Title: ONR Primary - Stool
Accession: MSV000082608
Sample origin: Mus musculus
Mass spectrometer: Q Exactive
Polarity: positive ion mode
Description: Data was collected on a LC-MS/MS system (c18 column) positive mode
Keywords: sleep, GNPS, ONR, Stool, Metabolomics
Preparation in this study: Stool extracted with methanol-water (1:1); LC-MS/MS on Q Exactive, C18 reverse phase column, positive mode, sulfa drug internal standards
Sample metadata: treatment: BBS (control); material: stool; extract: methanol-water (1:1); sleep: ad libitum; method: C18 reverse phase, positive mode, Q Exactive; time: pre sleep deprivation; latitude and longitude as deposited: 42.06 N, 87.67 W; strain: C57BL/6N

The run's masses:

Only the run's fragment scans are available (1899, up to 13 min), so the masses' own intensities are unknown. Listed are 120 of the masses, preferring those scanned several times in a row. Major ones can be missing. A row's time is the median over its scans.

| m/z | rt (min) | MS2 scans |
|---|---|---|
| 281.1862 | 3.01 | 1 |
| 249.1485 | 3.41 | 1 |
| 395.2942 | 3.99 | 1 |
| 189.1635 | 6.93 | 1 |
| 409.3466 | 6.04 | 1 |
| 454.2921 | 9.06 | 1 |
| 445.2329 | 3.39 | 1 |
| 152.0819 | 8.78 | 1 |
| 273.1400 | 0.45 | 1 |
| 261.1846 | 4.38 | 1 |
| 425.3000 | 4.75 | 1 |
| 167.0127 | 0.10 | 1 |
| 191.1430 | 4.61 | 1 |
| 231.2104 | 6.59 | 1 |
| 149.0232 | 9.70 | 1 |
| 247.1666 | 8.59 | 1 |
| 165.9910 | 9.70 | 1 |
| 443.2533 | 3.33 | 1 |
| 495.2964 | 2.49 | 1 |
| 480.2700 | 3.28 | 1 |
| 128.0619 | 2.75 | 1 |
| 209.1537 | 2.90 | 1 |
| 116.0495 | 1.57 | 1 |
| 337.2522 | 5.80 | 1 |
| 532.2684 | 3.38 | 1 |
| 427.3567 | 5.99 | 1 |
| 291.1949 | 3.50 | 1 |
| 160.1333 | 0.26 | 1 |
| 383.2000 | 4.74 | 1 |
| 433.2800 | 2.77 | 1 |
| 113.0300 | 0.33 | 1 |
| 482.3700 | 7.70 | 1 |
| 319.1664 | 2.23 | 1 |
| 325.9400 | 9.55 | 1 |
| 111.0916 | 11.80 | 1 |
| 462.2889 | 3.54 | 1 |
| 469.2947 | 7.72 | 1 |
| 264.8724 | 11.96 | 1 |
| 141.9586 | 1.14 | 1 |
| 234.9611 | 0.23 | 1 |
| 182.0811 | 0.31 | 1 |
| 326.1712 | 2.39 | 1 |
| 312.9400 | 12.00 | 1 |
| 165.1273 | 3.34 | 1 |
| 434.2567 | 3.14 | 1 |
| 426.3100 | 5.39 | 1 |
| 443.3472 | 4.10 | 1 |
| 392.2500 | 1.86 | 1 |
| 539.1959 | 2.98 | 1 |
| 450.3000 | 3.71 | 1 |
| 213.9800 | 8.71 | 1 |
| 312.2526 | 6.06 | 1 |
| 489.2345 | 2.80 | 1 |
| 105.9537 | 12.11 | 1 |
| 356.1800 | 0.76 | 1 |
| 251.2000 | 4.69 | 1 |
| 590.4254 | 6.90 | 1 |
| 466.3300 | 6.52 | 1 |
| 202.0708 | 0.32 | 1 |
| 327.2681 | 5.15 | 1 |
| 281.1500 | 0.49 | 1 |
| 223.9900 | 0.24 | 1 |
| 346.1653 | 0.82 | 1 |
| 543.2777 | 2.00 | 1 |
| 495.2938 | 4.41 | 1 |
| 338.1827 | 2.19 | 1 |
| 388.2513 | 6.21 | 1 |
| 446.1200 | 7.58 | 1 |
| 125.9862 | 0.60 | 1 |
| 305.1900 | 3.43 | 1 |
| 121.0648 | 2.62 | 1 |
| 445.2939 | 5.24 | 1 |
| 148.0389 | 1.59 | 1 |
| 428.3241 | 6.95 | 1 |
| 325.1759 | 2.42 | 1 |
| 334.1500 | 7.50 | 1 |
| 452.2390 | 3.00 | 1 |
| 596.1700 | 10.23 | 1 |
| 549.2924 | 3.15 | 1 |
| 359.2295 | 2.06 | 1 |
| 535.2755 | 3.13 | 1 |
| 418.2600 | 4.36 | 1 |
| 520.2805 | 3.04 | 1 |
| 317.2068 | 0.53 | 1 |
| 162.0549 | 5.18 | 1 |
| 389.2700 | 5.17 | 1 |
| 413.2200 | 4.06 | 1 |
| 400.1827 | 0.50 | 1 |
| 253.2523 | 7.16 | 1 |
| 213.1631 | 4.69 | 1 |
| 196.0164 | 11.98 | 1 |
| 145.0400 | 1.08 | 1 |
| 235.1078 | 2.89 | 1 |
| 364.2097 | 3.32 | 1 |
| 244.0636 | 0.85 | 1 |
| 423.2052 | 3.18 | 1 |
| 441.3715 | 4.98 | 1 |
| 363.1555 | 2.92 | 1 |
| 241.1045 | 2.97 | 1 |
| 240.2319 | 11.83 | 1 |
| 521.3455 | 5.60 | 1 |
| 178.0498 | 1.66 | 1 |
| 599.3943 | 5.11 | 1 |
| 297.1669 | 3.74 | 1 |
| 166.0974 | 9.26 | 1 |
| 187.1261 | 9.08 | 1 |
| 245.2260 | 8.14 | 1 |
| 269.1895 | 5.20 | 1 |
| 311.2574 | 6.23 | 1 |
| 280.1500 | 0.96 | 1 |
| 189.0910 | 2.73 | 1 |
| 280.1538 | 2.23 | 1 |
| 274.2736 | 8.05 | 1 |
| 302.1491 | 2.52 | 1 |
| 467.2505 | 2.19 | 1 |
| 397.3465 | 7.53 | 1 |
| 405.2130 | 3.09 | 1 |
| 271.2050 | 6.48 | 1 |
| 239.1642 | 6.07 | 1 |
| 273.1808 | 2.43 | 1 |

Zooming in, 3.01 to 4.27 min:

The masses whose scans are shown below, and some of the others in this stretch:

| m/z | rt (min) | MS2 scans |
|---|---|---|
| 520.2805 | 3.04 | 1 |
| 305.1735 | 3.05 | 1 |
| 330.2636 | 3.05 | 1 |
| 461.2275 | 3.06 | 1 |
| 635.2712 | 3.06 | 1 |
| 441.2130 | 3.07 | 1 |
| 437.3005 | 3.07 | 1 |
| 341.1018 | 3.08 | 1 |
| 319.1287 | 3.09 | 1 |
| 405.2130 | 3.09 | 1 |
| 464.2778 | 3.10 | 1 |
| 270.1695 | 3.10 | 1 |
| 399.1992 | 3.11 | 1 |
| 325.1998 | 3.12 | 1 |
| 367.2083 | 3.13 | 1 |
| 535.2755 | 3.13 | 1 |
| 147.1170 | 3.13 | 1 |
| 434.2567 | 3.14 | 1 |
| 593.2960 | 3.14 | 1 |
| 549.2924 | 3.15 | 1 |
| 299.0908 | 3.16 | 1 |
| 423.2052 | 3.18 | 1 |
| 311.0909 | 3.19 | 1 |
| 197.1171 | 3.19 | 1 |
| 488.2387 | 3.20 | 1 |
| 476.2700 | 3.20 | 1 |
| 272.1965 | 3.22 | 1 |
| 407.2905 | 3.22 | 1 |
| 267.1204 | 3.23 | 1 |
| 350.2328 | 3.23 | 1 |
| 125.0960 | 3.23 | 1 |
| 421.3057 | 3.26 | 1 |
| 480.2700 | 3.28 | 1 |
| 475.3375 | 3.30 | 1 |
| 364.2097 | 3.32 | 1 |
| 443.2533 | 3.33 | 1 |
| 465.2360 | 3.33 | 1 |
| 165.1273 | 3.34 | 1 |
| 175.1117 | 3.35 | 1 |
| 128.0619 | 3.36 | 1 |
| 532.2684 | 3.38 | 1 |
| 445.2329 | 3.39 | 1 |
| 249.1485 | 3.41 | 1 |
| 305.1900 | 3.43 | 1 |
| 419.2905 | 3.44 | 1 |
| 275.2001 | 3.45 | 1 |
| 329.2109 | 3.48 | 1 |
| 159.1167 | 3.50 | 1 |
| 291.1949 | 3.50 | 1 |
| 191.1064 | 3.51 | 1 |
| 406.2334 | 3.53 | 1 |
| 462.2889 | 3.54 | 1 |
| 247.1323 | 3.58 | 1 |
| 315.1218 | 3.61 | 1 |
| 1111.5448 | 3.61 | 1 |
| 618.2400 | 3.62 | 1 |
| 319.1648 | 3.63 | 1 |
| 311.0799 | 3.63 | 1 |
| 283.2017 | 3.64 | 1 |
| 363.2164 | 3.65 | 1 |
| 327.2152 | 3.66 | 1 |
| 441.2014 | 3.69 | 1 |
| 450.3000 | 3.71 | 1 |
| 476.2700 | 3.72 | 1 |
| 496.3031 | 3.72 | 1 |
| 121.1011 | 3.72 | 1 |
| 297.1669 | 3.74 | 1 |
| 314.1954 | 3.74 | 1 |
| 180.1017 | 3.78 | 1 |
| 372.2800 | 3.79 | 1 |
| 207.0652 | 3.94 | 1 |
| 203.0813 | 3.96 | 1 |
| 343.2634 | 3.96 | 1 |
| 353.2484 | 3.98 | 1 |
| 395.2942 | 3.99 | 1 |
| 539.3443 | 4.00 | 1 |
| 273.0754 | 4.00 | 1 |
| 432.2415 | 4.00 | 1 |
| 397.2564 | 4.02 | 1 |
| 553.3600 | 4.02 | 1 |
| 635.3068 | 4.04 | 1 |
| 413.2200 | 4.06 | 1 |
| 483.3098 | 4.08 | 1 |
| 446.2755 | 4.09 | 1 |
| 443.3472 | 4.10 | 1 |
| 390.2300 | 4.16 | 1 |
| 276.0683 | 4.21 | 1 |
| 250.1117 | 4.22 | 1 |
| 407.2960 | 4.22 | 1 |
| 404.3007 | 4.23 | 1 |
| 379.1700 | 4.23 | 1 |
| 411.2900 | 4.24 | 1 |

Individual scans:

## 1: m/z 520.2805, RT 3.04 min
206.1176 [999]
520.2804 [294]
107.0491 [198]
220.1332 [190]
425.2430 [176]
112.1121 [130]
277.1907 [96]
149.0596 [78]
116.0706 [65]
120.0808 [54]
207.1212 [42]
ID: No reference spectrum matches. Candidate ion formulas, none certain: C30H38N3O5+, score 0.34. Fragments with one fitting formula: 120.0808 C8H10N+, 116.0706 C5H10NO2+, 112.1121 C7H14N+, 107.0491 C7H7O+.

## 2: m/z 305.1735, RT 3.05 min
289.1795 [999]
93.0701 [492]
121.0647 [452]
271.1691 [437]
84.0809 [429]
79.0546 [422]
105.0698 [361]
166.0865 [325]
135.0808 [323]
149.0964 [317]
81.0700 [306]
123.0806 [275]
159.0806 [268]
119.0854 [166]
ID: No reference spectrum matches. No confident formula. Fragments with one fitting formula: 149.0964 C10H13O+, 135.0808 C9H11O+, 123.0806 C8H11O+, 121.0647 C8H9O+, 119.0854 C9H11+, 105.0698 C8H9+, 93.0701 C7H9+, 84.0809 C5H10N+, 81.0700 C6H9+, 79.0546 C6H7+.

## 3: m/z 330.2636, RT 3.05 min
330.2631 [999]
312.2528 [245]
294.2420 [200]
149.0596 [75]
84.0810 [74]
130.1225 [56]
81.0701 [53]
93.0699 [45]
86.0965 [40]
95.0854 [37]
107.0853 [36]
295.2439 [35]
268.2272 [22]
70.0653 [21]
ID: Ion C18H36NO4+, likely [M+H]+ of C18H35NO4; structure open. Confidence 0.79.
Annotated peaks: 330.2631 = C18H36NO4+ (precursor) | 312.2528 = C18H34NO3+ (H2O lost) | 294.2420 = C18H32NO2+ (2 H2O lost) | 268.2272 = C16H30NO2+ (C2H6O2 lost) | 149.0596 = C9H9O2+ | 130.1225 = C7H16NO+ | 107.0853 = C8H11+ | 95.0854 = C7H11+ | 93.0699 = C7H9+ | 86.0965 = C5H12N+ | 84.0810 = C5H10N+ | 81.0701 = C6H9+ | 70.0653 = C4H8N+
Structure candidates for C18H35NO4 [M+H]+, most likely first: CC1NC(CCCCCCCCCC(O)CC(=O)O)CCC1O: 6% | CC(O)C1CCC(CCCCCCCCCC(O)CC(=O)O)N1: 4% | none of these: 90%

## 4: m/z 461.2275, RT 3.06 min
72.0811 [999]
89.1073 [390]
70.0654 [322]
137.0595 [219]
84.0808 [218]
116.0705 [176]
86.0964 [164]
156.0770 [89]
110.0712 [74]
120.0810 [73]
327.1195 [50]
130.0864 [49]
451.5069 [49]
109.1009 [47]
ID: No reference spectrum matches. Candidate ion formulas, none certain: C24H33N2O7+, score 0.43. Fragments with one fitting formula: 120.0810 C8H10N+, 116.0705 C5H10NO2+, 110.0712 C5H8N3+, 89.1073 C4H13N2+, 86.0964 C5H12N+, 84.0808 C5H10N+, 72.0811 C4H10N+, 70.0654 C4H8N+.

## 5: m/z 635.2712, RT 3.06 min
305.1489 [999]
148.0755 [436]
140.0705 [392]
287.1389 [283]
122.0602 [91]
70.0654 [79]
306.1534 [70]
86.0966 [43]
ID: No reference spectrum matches. No confident formula. Fragments with one fitting formula: 140.0705 C7H10NO2+, 122.0602 C7H8NO+, 70.0654 C4H8N+.

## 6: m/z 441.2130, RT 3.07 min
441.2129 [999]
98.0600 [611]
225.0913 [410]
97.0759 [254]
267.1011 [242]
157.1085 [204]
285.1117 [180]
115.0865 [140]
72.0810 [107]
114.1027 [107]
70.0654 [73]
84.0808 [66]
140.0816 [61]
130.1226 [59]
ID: Ion C23H29N4O5+, likely [M+H]+ of C23H28N4O5; structure open. Confidence 0.77.
Annotated peaks: 441.2129 = C23H29N4O5+ (precursor) | 285.1117 = C17H17O4+ (C6H12N4O lost) | 267.1011 = C17H15O3+ (C6H14N4O2 lost) | 225.0913 = C15H13O2+ | 157.1085 = C6H13N4O+ | 140.0816 = C6H10N3O+ | 130.1226 = C7H16NO+ | 115.0865 = C5H11N2O+ | 114.1027 = C5H12N3+ | 98.0600 = C5H8NO+ | 97.0759 = C5H9N2+ | 84.0808 = C5H10N+ | 72.0810 = C4H10N+ | 70.0654 = C4H8N+
Structure candidates for C23H28N4O5 [M+H]+, most likely first: N=C(N)NCCCCNC(=O)C1c2cc(CCC(=O)O)ccc2OC1c1ccc(O)cc1 (in silico): 13% | N=C(N)NCCCCNC(=O)C1C(c2ccc(O)cc2)C(C(=O)O)C1c1ccc(O)cc1 (in silico): 3% | none of these: 84%

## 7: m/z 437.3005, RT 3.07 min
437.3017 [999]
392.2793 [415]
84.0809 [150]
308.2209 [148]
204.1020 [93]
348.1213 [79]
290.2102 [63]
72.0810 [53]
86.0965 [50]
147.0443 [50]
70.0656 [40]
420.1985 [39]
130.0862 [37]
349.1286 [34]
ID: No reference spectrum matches. Candidate ion formulas, none certain: C24H41N2O5+, score 0.68. Assuming C24H41N2O5+: peaks explained: 392.2793 C23H38NO4+, 308.2209 C18H30NO3+, 290.2102 C18H28NO2+, 204.1020 C12H14NO2+, 147.0443 C9H7O2+, 130.0862 C6H12NO2+, 86.0965 C5H12N+, 84.0809 C5H10N+, 72.0810 C4H10N+, 70.0656 C4H8N+. Neutral losses: CH3NO to 392.2793.

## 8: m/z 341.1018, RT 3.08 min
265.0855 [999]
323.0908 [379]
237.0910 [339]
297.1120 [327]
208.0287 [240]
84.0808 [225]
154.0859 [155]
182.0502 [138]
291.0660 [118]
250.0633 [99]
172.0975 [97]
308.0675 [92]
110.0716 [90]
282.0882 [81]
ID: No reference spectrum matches. No confident formula. Neutral losses: H2O to 323.0908, CO2 to 297.1120. Fragments with one fitting formula: 172.0975 C8H14NO3+, 84.0808 C5H10N+.

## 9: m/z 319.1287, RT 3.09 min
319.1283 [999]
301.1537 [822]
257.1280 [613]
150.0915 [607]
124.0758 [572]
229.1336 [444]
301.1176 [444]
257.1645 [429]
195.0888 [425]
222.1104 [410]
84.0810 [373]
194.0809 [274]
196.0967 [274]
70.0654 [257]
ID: Likely calcium adduct ion: CaC13H24N2O3Na+. Confidence 0.51.

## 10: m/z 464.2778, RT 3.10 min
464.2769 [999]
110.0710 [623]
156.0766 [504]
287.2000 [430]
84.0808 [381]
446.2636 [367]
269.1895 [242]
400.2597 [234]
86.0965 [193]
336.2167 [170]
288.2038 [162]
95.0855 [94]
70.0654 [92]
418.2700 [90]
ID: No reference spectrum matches. No confident formula. Fragments with one fitting formula: 156.0766 C6H10N3O2+, 110.0710 C5H8N3+, 95.0855 C7H11+, 86.0965 C5H12N+, 84.0808 C5H10N+, 70.0654 C4H8N+.

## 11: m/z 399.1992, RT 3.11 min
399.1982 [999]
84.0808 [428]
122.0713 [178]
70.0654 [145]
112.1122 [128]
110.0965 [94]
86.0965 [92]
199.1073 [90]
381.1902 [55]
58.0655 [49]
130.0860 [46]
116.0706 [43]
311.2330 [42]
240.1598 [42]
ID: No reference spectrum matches. Candidate ion formulas, none certain: C16H27N6O6+, score 0.09. Fragments with one fitting formula: 130.0860 C6H12NO2+, 122.0713 C6H8N3+, 116.0706 C5H10NO2+, 112.1122 C7H14N+, 110.0965 C7H12N+, 86.0965 C5H12N+, 84.0808 C5H10N+, 70.0654 C4H8N+, 58.0655 C3H8N+.

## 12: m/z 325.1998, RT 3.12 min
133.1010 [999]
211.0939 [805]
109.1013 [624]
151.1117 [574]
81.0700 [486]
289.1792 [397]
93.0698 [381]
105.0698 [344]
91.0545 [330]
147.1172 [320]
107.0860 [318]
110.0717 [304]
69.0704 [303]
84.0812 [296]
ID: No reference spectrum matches. No confident formula. Neutral losses: 2 H2O to 289.1792. Fragments with one fitting formula: 151.1117 C10H15O+, 147.1172 C11H15+, 133.1010 C10H13+, 109.1013 C8H13+, 107.0860 C8H11+, 105.0698 C8H9+, 93.0698 C7H9+, 91.0545 C7H7+, 84.0812 C5H10N+, 81.0700 C6H9+, 69.0704 C5H9+.

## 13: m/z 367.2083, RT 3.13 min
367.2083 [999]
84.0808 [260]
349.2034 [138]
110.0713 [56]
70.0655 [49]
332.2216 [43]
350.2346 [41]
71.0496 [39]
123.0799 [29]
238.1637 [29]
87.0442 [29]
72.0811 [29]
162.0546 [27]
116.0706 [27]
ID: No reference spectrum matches. No confident formula. Fragments with one fitting formula: 116.0706 C5H10NO2+, 110.0713 C5H8N3+, 87.0442 C4H7O2+, 84.0808 C5H10N+, 72.0811 C4H10N+, 71.0496 C4H7O+, 70.0655 C4H8N+.

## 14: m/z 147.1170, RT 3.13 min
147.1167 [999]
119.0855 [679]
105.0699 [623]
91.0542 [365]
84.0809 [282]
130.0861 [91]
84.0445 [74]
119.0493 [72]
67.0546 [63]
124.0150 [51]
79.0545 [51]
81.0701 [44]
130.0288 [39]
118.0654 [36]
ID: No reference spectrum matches. No confident formula. Neutral losses: C2H4 to 119.0855, C3H6 to 105.0699, C4H8 to 91.0542. Fragments with one fitting formula: 119.0855 C9H11+, 105.0699 C8H9+, 91.0542 C7H7+, 81.0701 C6H9+, 79.0545 C6H7+, 67.0546 C5H7+.

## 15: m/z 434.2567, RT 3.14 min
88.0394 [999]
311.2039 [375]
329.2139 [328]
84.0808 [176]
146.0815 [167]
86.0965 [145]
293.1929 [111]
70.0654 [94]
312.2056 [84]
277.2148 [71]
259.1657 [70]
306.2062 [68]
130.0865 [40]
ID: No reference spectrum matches. No confident formula. Fragments with one fitting formula: 146.0815 C6H12NO3+, 88.0394 C3H6NO2+, 86.0965 C5H12N+, 84.0808 C5H10N+, 70.0654 C4H8N+.

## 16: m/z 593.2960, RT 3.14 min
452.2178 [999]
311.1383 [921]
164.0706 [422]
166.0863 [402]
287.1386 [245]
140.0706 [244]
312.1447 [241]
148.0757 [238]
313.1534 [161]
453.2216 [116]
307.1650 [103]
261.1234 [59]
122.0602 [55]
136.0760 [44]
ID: Ion C32H41N4O7+, likely [M+H]+ of C32H40N4O7; structure open. Confidence 0.88. Likely class: Tetrapyrroles and derivatives.
Annotated peaks: 452.2178 = C25H30N3O5+ (C7H11NO2 lost) | 313.1534 = C18H21N2O3+ | 312.1447 = C15H22NO6+ | 311.1383 = C18H19N2O3+ | 307.1650 = C16H23N2O4+ | 287.1386 = C16H19N2O3+ | 261.1234 = C14H17N2O3+ | 166.0863 = C9H12NO2+ | 164.0706 = C9H10NO2+ | 148.0757 = C9H10NO+ | 140.0706 = C7H10NO2+ | 136.0760 = C8H10NO+ | 122.0602 = C7H8NO+

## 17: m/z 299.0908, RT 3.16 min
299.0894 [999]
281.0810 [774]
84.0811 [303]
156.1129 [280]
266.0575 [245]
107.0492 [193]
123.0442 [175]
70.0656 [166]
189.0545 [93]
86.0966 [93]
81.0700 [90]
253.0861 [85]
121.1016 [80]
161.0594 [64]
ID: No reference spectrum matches. No confident formula. Neutral losses: H2O to 281.0810, CH2O2 to 253.0861. Fragments with one fitting formula: 156.1129 C7H14N3O+, 123.0442 C7H7O2+, 121.1016 C9H13+, 107.0492 C7H7O+, 86.0966 C5H12N+, 84.0811 C5H10N+, 81.0700 C6H9+, 70.0656 C4H8N+.

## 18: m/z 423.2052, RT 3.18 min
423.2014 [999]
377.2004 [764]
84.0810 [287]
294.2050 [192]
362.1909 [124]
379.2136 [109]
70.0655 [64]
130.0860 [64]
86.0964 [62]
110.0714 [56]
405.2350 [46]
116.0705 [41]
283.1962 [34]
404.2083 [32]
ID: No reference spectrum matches. Candidate ion formulas, none certain: C20H31N4O4S+, score 0.19. Neutral losses: CH2O2 to 377.2004. Fragments with one fitting formula: 130.0860 C6H12NO2+, 116.0705 C5H10NO2+, 110.0714 C5H8N3+, 86.0964 C5H12N+, 84.0810 C5H10N+, 70.0655 C4H8N+.

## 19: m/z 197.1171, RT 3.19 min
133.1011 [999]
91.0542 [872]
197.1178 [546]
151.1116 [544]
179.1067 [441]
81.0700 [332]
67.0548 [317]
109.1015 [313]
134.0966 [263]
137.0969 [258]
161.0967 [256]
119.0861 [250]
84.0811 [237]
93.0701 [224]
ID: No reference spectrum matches. No confident formula. Neutral losses: H2O to 179.1067, CH2O2 to 151.1116, C2H4O2 to 137.0969, CH2O2 + H2O to 133.1011. Fragments with one fitting formula: 151.1116 C10H15O+, 134.0966 C9H12N+, 133.1011 C10H13+, 119.0861 C9H11+, 109.1015 C8H13+, 93.0701 C7H9+, 91.0542 C7H7+, 81.0700 C6H9+, 67.0548 C5H7+.

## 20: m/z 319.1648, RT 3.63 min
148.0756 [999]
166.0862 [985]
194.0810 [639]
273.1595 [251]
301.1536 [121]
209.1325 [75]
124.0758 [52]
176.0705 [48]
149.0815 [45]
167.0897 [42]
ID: Ion C17H23N2O4+, likely [M+H]+ of C17H22N2O4; structure open. Confidence 0.94.
Annotated peaks: 301.1536 = C17H21N2O3+ (H2O lost) | 273.1595 = C16H21N2O2+ (CH2O2 lost) | 209.1325 = C16H17+ (CH6N2O4 lost) | 194.0810 = C10H12NO3+ (C7H11NO lost) | 176.0705 = C10H10NO2+ (C7H13NO2 lost) | 166.0862 = C9H12NO2+ (C8H11NO2 lost) | 148.0756 = C9H10NO+ (C8H13NO3 lost) | 124.0758 = C7H10NO+ (C10H13NO3 lost)

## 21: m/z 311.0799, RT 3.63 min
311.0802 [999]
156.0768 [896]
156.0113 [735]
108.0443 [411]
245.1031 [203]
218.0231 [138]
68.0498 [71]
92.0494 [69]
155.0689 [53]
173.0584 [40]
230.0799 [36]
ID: [M+H]+, C12H14N4O4S, COc1cc(NS(=O)(=O)c2ccc(N)cc2)nc(OC)n1, Sulfadimethoxine [level 2]. (Benzenoids / Benzene and substituted derivatives).
Annotated peaks: 311.0802 = C12H15N4O4S+ (precursor) | 245.1031 = C12H13N4O2+ (H2O2S lost) | 218.0231 = C6H8N3O4S+ from *S(=O)(=O)Nc1cc(OC)nc(OC)n1 | 156.0768 = C6H10N3O2+ from *Nc1cc(OC)nc(OC)n1 | 156.0113 = C6H6NO2S+ from *S(=O)(=O)c1ccc(N)cc1 | 108.0443 = C6H6NO+ | 92.0494 = C6H6N+ from *c1ccc(N)cc1

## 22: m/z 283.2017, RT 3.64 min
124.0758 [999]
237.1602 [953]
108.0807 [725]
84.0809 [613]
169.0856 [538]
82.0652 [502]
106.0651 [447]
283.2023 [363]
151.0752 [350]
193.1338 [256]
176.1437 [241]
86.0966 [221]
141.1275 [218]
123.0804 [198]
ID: Ion formula C15H27N2O3+; adduct and structure open. Confidence 0.97.
Annotated peaks: 283.2023 = C15H27N2O3+ (precursor) | 237.1602 = C13H21N2O2+ (C2H6O lost) | 193.1338 = C11H17N2O+ (C4H10O2 lost) | 176.1437 = C12H18N+ (C3H9NO3 lost) | 169.0856 = C9H13O3+ (C6H14N2 lost) | 151.0752 = C9H11O2+ (C6H16N2O lost) | 141.1275 = C9H17O+ (C6H10N2O2 lost) | 124.0758 = C7H10NO+ (C8H17NO2 lost) | 123.0804 = C8H11O+ (C7H16N2O2 lost) | 108.0807 = C7H10N+ (C8H17NO3 lost) | 106.0651 = C7H8N+ (C8H19NO3 lost) | 86.0966 = C5H12N+ (C10H15NO3 lost) | 84.0809 = C5H10N+ (C10H17NO3 lost) | 82.0652 = C5H8N+

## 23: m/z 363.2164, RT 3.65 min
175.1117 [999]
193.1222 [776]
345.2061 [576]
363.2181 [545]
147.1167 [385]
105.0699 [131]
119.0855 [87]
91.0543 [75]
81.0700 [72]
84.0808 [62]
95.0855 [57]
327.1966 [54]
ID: Ion formula C21H31O5+; adduct and structure open. Confidence 1.00.
Annotated peaks: 363.2181 = C21H31O5+ (precursor) | 345.2061 = C21H29O4+ (H2O lost) | 327.1966 = C21H27O3+ (2 H2O lost) | 193.1222 = C12H17O2+ (C9H14O3 lost) | 175.1117 = C12H15O+ (C9H16O4 lost) | 147.1167 = C11H15+ | 119.0855 = C9H11+ | 105.0699 = C8H9+ | 95.0855 = C7H11+ | 91.0543 = C7H7+ | 81.0700 = C6H9+

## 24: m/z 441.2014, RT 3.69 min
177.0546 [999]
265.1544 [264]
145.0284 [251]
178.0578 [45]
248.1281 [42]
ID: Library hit: Diferuloyl putrescine; C24H28N2O6; [M+H]+; COc1cc(C=CC(=O)NCCCCNC(=O)C=Cc2ccc(O)c(OC)c2)ccc1O. Class: Benzenoids / Phenols.
Annotated peaks: 265.1544 = C14H21N2O3+ from *NCCCCNC(=O)C=Cc1ccc(O)c(OC)c1 | 248.1281 = C14H18NO3+ from *CCCCNC(=O)C=Cc1ccc(O)c(OC)c1 | 177.0546 = C10H9O3+ feruloyl acylium | 145.0284 = C9H5O2+

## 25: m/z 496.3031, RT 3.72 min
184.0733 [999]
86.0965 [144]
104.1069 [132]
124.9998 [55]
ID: Lipid PC 15:0 (C23H46NO8P, [M+H]+); chains and positions are not fixed. Confidence 0.95.
Annotated peaks: 184.0733 = C5H15NO4P+ | 124.9998 = C2H6O4P+ | 104.1069 = C5H14NO+ | 86.0965 = C5H12N+

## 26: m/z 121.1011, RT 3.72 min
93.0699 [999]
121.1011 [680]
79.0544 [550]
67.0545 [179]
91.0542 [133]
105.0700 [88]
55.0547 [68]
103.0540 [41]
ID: Ion formula C9H13+; adduct and structure open. Confidence 1.00.
Annotated peaks: 121.1011 = C9H13+ (precursor) | 105.0700 = C8H9+ (CH4 lost) | 93.0699 = C7H9+ (C2H4 lost) | 91.0542 = C7H7+ (C2H6 lost) | 79.0544 = C6H7+ (C3H6 lost) | 67.0545 = C5H7+ (C4H6 lost) | 55.0547 = C4H7+ (C5H6 lost)

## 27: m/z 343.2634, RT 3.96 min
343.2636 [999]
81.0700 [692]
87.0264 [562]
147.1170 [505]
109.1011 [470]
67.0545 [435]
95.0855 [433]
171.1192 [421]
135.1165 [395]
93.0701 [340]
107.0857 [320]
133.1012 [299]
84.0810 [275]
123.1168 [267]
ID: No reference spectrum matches. No confident formula. Fragments with one fitting formula: 147.1170 C11H15+, 135.1165 C10H15+, 133.1012 C10H13+, 123.1168 C9H15+, 109.1011 C8H13+, 107.0857 C8H11+, 95.0855 C7H11+, 93.0701 C7H9+, 84.0810 C5H10N+, 81.0700 C6H9+, 67.0545 C5H7+.

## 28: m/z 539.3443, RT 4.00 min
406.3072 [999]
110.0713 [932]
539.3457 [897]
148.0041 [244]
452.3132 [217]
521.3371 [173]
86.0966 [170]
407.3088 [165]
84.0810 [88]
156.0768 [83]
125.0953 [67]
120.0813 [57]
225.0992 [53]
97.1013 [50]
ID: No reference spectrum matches. No confident formula. Fragments with one fitting formula: 156.0768 C6H10N3O2+, 120.0813 C8H10N+, 110.0713 C5H8N3+, 97.1013 C7H13+, 86.0966 C5H12N+, 84.0810 C5H10N+.

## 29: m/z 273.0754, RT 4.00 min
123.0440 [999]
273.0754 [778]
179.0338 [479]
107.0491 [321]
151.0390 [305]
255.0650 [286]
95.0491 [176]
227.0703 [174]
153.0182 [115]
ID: Tentatively BIDD:ER0071, O=C1c2c(O)cc(O)cc2OCC1c1ccc(O)cc1 or a related isomer (C15H12O5, [M+H]+). Confidence 0.52. Likely class: Isoflavonoids.
Annotated peaks: 273.0754 = C15H13O5+ (precursor) | 255.0650 = C15H11O4+ (H2O lost) | 227.0703 = C14H11O3+ (CH2O2 lost) | 179.0338 = C9H7O4+ (C6H6O lost) | 153.0182 = C7H5O4+ (C8H8O lost) | 151.0390 = C8H7O3+ (C7H6O2 lost) | 123.0440 = C7H7O2+ (C8H6O3 lost) | 107.0491 = C7H7O+ (C8H6O4 lost) | 95.0491 = C6H7O+ (C9H6O4 lost)
Structure candidates for C15H12O5 [M+H]+, most likely first: BIDD:ER0071, O=C1c2c(O)cc(O)cc2OCC1c1ccc(O)cc1: 33% | 6-Hydroxydihydrodaidzein, O=C1c2cc(O)c(O)cc2OCC1c1ccc(O)cc1: 18% | 8-Hydroxydihydrodaidzein, O=C1c2ccc(O)c(O)c2OCC1c1ccc(O)cc1: 5% | 7,8-dihydroxy-3-(4-hydroxyphenyl)-3,4-dihydrochromen-2-one, O=C1Oc2c(ccc(O)c2O)CC1c1ccc(O)cc1: 4% | none of these: 40%

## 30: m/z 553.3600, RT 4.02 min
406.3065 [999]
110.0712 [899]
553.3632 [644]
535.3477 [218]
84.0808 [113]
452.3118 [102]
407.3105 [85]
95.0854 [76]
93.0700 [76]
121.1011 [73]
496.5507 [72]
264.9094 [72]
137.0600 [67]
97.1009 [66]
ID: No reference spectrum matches. Candidate ion formulas, none certain: C28H49N4O7+, score 0.27. Fragments with one fitting formula: 137.0600 C8H9O2+, 121.1011 C9H13+, 110.0712 C5H8N3+, 97.1009 C7H13+, 95.0854 C7H11+, 93.0700 C7H9+, 84.0808 C5H10N+.

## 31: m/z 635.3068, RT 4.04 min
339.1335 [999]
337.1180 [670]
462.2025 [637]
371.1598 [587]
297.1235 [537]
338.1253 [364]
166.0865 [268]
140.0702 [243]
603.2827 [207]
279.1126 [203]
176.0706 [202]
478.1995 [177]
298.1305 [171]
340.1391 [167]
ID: Ion C34H43N4O8+, likely [M+H]+ of C34H42N4O8; structure open. Confidence 0.90.
Annotated peaks: 603.2827 = C33H39N4O7+ (CH4O lost) | 478.1995 = C31H28NO4+ | 462.2025 = C26H28N3O5+ (C8H15NO3 lost) | 371.1598 = C20H23N2O5+ | 339.1335 = C19H19N2O4+ | 338.1253 = C19H18N2O4+• | 337.1180 = C19H17N2O4+ | 298.1305 = C17H18N2O3+• | 297.1235 = C17H17N2O3+ | 279.1126 = C17H15N2O2+ | 176.0706 = C10H10NO2+ | 166.0865 = C9H12NO2+ | 140.0702 = C7H10NO2+
Structure candidates for C34H42N4O8 [M+H]+, most likely first: CCC1=C(C)C(Cc2[nH]c(C3c4[nH]c(CC5NC(=O)C(C)=C5CCO)c(C)c4C(=O)C3C(=O)OC)c(CCC(=O)O)c2C)NC1=O (in silico): 12% | none of these: 88%

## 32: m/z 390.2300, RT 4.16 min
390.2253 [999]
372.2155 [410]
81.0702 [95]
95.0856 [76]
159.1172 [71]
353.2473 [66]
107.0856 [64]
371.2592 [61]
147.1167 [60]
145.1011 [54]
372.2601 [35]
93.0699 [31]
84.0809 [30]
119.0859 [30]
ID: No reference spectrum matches. No confident formula. Fragments with one fitting formula: 159.1172 C12H15+, 147.1167 C11H15+, 145.1011 C11H13+, 119.0859 C9H11+, 107.0856 C8H11+, 95.0856 C7H11+, 93.0699 C7H9+, 84.0809 C5H10N+, 81.0702 C6H9+.

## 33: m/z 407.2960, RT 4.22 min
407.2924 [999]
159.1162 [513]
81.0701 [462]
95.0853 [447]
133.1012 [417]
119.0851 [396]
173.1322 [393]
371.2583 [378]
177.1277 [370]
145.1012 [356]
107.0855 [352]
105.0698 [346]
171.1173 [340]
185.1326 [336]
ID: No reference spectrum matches. No confident formula. Fragments with one fitting formula: 173.1322 C13H17+, 171.1173 C13H15+, 159.1162 C12H15+, 145.1012 C11H13+, 133.1012 C10H13+, 119.0851 C9H11+, 107.0855 C8H11+, 105.0698 C8H9+, 95.0853 C7H11+, 81.0701 C6H9+.

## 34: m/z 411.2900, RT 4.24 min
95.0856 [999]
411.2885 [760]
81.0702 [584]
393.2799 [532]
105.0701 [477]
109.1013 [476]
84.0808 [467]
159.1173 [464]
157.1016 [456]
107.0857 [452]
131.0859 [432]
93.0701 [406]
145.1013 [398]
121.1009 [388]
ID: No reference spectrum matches. No confident formula. Neutral losses: H2O to 393.2799. Fragments with one fitting formula: 159.1173 C12H15+, 157.1016 C12H13+, 145.1013 C11H13+, 131.0859 C10H11+, 121.1009 C9H13+, 109.1013 C8H13+, 107.0857 C8H11+, 105.0701 C8H9+, 95.0856 C7H11+, 93.0701 C7H9+, 84.0808 C5H10N+, 81.0702 C6H9+.

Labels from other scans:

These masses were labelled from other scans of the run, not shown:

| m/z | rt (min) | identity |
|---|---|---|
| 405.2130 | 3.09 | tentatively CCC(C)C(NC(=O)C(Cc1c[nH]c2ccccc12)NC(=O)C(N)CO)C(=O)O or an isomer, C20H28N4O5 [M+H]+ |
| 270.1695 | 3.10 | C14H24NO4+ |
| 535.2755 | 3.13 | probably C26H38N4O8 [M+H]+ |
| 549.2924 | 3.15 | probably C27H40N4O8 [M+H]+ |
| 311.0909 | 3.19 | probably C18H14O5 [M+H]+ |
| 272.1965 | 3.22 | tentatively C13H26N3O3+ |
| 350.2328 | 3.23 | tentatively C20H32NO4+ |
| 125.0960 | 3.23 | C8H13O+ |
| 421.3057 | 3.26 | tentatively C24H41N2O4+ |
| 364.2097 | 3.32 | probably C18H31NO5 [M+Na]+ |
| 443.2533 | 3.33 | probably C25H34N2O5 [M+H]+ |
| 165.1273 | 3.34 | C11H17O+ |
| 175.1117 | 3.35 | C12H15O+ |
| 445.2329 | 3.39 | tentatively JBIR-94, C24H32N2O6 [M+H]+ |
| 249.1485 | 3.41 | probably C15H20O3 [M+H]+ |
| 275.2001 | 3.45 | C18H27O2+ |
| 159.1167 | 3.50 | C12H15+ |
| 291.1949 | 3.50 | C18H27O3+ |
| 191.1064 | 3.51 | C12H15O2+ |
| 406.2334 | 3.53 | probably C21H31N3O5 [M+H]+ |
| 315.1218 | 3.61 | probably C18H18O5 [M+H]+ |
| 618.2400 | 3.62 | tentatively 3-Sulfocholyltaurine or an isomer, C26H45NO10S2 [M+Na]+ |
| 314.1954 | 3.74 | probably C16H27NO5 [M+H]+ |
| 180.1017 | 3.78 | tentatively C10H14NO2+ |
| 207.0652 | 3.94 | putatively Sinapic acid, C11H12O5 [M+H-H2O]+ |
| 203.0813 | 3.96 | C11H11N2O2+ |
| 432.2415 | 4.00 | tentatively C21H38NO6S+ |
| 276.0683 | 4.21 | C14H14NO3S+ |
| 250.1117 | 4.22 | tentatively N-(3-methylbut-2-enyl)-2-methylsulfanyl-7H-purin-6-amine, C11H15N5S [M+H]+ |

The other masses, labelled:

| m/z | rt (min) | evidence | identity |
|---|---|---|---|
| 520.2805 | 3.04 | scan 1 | no label |
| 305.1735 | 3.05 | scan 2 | no label |
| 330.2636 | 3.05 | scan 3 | probably C18H35NO4 [M+H]+ |
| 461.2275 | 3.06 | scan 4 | no label |
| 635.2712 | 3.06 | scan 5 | no label |
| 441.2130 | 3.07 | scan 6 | probably C23H28N4O5 [M+H]+ |
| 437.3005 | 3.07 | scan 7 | no label |
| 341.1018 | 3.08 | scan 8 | no label |
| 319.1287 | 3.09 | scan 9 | probably a calcium adduct ion |
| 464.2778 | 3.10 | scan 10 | no label |
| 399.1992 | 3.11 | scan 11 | no label |
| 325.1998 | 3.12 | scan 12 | no label |
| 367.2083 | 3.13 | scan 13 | no label |
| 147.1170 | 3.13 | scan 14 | no label |
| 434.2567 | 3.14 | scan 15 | no label |
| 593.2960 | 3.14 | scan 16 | probably C32H40N4O7 [M+H]+ |
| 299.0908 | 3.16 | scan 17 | no label |
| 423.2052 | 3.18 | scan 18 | no label |
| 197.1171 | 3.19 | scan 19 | no label |
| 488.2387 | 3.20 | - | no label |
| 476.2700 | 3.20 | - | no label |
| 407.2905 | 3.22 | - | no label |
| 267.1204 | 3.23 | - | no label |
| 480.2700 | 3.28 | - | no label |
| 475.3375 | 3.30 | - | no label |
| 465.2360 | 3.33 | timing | probably [M+Na]+ of the molecule that gives 443.2533 (C25H34N2O5) |
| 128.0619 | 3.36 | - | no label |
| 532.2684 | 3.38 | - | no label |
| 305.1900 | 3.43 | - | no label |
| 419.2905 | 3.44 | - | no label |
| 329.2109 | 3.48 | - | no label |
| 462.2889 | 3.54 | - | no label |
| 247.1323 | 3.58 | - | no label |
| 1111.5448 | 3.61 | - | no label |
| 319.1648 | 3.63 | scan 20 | probably C17H22N2O4 [M+H]+ |
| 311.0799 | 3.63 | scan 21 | putatively Sulfadimethoxine, C12H14N4O4S [M+H]+, often an added standard |
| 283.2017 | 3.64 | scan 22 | C15H27N2O3+ |
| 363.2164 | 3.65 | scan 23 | C21H31O5+ |
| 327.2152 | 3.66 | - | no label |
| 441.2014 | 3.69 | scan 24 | putatively Diferuloyl putrescine, C24H28N2O6 [M+H]+ |
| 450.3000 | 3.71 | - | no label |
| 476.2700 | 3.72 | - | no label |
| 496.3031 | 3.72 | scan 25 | PC 15:0, C23H46NO8P [M+H]+ |
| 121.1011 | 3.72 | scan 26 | C9H13+ |
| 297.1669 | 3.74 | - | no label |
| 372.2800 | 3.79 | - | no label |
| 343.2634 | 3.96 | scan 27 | no label |
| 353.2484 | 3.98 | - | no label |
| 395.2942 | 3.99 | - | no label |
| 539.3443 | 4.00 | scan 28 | no label |
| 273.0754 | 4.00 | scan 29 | tentatively BIDD:ER0071 or an isomer, C15H12O5 [M+H]+ |
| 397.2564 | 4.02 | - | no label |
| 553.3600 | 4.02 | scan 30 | no label |
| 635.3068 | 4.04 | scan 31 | probably C34H42N4O8 [M+H]+ |
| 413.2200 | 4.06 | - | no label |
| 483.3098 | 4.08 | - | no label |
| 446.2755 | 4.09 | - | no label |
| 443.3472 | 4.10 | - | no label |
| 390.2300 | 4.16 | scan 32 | no label |
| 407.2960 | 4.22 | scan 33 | no label |
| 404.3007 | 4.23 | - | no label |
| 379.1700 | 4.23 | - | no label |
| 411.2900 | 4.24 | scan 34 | no label |

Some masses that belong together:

- At 3.33 min, 2 masses probably come from one molecule, C25H34N2O5: 443.2533 [M+H]+ and 465.2360 [M+Na]+.